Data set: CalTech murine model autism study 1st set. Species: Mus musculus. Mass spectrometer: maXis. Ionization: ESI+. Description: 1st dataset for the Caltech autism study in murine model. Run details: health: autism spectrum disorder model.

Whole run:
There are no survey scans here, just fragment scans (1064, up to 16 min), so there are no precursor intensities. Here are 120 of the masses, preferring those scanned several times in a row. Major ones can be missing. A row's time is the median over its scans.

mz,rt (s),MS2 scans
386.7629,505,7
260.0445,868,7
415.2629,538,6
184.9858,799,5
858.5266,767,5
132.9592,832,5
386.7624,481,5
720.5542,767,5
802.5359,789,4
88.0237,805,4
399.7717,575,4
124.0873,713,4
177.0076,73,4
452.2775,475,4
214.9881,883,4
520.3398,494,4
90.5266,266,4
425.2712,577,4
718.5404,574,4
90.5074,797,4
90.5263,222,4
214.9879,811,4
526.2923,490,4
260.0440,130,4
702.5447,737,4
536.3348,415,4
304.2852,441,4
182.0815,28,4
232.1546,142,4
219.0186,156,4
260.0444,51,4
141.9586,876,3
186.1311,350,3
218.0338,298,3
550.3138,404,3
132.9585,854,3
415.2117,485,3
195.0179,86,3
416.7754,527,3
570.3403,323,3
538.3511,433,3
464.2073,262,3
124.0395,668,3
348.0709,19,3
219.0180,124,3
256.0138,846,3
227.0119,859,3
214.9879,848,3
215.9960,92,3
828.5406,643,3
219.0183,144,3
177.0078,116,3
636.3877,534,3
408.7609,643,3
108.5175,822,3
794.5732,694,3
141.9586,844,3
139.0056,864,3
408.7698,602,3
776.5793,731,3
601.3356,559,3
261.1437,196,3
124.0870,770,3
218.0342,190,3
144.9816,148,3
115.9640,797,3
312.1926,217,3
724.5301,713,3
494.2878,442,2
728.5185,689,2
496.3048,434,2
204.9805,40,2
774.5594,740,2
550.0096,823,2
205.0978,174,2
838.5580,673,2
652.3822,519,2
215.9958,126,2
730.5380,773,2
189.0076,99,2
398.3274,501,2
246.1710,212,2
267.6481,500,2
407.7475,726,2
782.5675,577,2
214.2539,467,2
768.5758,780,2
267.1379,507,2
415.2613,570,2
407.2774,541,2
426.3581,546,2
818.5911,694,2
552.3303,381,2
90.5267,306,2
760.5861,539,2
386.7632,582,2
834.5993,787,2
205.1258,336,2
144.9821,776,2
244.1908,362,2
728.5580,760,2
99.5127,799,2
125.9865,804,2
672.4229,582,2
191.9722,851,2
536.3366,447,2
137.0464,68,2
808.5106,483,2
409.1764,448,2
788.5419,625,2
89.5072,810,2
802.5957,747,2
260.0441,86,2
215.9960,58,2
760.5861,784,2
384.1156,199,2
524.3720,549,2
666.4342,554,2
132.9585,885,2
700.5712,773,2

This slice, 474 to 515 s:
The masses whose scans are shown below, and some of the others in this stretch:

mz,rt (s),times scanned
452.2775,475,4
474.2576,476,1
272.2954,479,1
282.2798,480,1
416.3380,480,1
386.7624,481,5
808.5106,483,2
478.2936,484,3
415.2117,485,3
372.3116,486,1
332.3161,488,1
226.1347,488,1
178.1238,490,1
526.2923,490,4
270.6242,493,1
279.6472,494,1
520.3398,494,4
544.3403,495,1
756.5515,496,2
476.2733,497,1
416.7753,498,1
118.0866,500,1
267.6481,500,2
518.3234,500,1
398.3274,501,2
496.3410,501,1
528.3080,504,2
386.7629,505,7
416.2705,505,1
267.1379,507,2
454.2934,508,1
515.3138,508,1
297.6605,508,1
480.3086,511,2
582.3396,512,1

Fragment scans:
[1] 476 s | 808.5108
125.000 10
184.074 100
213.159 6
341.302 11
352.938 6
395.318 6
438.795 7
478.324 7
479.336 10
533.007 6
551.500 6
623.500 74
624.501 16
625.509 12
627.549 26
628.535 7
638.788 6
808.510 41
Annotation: phosphatidylserine; PS 38:6; C44H74NO10P; [M+H]+.
Fragment ions:
- 341.302: C21H41O3+
- 479.336: C28H47O6+
- 551.500: C35H67O4+
- 808.510: precursor

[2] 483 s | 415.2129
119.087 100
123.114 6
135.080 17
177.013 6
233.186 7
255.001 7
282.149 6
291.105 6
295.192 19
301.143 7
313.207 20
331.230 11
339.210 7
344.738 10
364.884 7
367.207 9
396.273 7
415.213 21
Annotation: Ion formula probably C24H31O6+. A better scan would help confirm this.

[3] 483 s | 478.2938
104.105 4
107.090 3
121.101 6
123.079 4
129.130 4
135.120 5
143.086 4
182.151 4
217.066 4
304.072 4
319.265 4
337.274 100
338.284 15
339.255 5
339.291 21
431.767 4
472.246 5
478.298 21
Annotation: [M+H]+ of LPE 18:2, C23H44NO7P (rule-based lipid annotation). Double-bond position and branching are not determined.
Fragment ions:
- 121.101: C9H13+
- 337.274: C21H37O3+

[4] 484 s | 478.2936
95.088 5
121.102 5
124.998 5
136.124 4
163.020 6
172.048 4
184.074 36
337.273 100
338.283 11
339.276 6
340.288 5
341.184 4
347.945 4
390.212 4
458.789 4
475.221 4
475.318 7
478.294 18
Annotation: Ion formula probably C23H45NO7P+.
Fragment ions:
- 124.998: C2H6O4P+
- 337.273: C21H37O3+
- 338.283: C17H41NO3P+
- 478.294: precursor

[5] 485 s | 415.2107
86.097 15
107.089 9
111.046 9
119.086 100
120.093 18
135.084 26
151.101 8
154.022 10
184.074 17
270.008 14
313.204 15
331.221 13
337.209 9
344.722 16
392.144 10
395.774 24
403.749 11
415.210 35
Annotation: No confident formula. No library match.

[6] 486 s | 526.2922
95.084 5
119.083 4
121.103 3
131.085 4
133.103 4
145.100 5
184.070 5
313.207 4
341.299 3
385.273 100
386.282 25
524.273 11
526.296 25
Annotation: Ion formula C27H45NO7P+; adduct and structure open.
Fragment ions:
- 95.084: C7H11+
- 145.100: C11H13+
- 385.273: C25H37O3+
- 386.282: C21H41NO3P+
- 526.296: precursor

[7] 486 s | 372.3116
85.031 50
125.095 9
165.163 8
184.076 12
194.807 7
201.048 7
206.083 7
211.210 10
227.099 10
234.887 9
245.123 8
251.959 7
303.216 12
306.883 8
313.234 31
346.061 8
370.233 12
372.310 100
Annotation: Ion formula probably C21H42NO4+.

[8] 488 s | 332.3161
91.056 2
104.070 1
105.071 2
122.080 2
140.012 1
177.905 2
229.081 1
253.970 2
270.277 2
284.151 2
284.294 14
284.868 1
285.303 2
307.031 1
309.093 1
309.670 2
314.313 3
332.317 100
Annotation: Ion formula probably C19H42NO3+.
Fragment ions:
- 104.070: C4H10NO2+
- 122.080: C4H12NO3+
- 270.277: C17H36NO+
- 284.294: C18H38NO+
- 332.317: precursor

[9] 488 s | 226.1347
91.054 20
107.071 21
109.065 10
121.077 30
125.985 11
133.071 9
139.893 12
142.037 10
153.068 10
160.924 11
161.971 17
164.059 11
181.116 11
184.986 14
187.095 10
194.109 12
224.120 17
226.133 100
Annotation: Neutral losses: CH4O to 194.109. No confident formula. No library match.

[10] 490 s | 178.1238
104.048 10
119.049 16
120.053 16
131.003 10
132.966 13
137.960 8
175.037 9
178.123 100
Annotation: Ion formula probably C11H16NO+. A better scan would help confirm this.

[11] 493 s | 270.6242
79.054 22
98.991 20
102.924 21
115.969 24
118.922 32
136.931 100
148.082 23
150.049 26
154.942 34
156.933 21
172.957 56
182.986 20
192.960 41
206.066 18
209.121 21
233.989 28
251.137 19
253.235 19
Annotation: Likely inorganic or metal-containing ion. A better scan would help confirm this.

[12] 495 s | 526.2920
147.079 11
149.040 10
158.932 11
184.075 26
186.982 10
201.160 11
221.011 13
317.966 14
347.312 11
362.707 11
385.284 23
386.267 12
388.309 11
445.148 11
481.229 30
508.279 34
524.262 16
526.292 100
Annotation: Ion formula probably C27H45NO7P+. A better scan would help confirm this.

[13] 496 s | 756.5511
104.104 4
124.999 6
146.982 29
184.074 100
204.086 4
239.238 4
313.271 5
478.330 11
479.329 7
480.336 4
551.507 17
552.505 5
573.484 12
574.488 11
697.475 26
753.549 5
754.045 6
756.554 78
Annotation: Likely formula C42H78NO8P ([M+H]+, ion C42H79NO8P+).
Fragment ions:
- 124.999: C2H6O4P+
- 204.086: C8H14NO5+
- 313.271: C19H37O3+
- 478.330: C24H49NO6P+
- 479.329: C28H48O4P+
- 551.507: C38H65NO+•
- 573.484: C37H65O4+
- 697.475: C39H70O8P+
- 756.554: precursor

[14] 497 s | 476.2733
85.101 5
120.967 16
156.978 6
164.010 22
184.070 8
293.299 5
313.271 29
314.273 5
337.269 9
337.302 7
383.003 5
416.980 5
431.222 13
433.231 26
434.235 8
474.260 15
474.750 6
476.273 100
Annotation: Likely formula C21H44NO7P ([M+Na]+, ion C21H44NNaO7P+).

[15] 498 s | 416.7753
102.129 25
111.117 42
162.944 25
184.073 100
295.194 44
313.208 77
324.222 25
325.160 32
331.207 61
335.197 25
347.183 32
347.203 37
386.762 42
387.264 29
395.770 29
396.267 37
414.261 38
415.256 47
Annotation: Neutral losses: CH2O to 386.762. No confident formula. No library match.

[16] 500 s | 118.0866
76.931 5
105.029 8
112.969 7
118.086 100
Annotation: Ion formula probably C5H12NO2+.

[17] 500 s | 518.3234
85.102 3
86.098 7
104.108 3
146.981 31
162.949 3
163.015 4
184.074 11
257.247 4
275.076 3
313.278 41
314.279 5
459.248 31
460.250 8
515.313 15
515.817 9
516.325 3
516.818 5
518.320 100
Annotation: Ion formula probably C24H50NNaO7P+. A better scan would help confirm this.

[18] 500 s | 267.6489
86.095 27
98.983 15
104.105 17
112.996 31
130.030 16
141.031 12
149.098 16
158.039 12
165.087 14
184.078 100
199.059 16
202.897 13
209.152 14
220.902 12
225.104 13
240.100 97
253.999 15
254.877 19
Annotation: No confident formula. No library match.

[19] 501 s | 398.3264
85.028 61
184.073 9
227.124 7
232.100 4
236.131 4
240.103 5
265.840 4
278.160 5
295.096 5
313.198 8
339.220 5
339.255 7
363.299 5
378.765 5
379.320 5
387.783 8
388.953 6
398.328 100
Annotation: Ion formula probably C23H44NO4+.
Fragment ions:
- 85.028: C4H5O2+
- 398.328: precursor

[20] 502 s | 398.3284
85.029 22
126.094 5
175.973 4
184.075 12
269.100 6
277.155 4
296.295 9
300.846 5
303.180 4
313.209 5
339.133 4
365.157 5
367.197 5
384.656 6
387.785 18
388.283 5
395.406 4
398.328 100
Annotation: No confident formula. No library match.

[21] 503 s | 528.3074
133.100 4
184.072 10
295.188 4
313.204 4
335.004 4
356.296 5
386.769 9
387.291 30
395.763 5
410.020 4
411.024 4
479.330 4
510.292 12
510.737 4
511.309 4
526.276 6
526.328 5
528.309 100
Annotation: Ion formula C27H47NO7P+; adduct and structure open.

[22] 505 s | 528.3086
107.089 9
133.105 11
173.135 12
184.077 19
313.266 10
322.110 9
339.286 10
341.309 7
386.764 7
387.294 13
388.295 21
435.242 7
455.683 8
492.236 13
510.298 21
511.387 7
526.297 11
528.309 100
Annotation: Ion formula probably C27H47NO7P+.

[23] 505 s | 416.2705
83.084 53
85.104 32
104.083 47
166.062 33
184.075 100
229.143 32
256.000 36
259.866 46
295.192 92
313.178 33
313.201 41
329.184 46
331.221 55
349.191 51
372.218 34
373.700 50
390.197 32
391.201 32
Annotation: No confident formula. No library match.

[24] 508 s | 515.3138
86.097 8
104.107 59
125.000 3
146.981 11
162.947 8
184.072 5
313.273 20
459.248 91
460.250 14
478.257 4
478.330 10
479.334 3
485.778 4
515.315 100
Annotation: Neutral losses: C4H8 to 459.248. No confident formula. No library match.

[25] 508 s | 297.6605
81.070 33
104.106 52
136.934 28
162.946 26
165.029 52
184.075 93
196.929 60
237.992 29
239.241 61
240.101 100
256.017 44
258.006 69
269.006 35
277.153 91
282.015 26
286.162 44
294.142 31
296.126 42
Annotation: No confident formula. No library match.

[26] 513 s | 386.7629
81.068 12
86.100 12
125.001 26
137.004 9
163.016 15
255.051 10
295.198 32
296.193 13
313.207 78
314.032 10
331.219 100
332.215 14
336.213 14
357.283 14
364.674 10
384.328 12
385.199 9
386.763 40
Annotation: No confident formula. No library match.

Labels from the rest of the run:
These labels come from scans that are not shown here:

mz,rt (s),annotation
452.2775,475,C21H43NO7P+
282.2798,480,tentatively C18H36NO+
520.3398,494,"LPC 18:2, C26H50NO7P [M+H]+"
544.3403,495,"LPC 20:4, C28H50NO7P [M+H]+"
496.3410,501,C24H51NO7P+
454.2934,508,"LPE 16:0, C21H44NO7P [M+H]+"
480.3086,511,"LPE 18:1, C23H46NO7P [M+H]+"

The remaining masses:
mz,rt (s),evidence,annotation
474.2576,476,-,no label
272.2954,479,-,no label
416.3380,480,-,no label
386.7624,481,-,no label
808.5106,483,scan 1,"PS 38:6, C44H74NO10P [M+H]+"
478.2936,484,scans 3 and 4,"LPE 18:2, C23H44NO7P [M+H]+"
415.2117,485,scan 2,tentatively C24H31O6+
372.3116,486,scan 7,tentatively C21H42NO4+
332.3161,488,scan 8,tentatively C19H42NO3+
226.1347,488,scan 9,no label
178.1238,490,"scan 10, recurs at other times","tentatively C11H16NO+ (perhaps background, or a peak's tail)"
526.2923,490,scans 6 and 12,C27H45NO7P+
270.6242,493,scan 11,probably an inorganic or metal-containing ion
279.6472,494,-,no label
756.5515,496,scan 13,probably C42H78NO8P [M+H]+
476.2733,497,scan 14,probably C21H44NO7P [M+Na]+
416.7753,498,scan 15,no label
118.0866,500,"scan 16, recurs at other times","tentatively C5H12NO2+ (perhaps background, or a peak's tail)"
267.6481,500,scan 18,no label
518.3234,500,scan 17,tentatively C24H50NNaO7P+
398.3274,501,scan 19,tentatively C23H44NO4+
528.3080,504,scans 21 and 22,probably C27H47NO7P+
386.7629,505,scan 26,no label
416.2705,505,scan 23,no label
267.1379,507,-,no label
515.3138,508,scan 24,no label
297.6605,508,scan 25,no label
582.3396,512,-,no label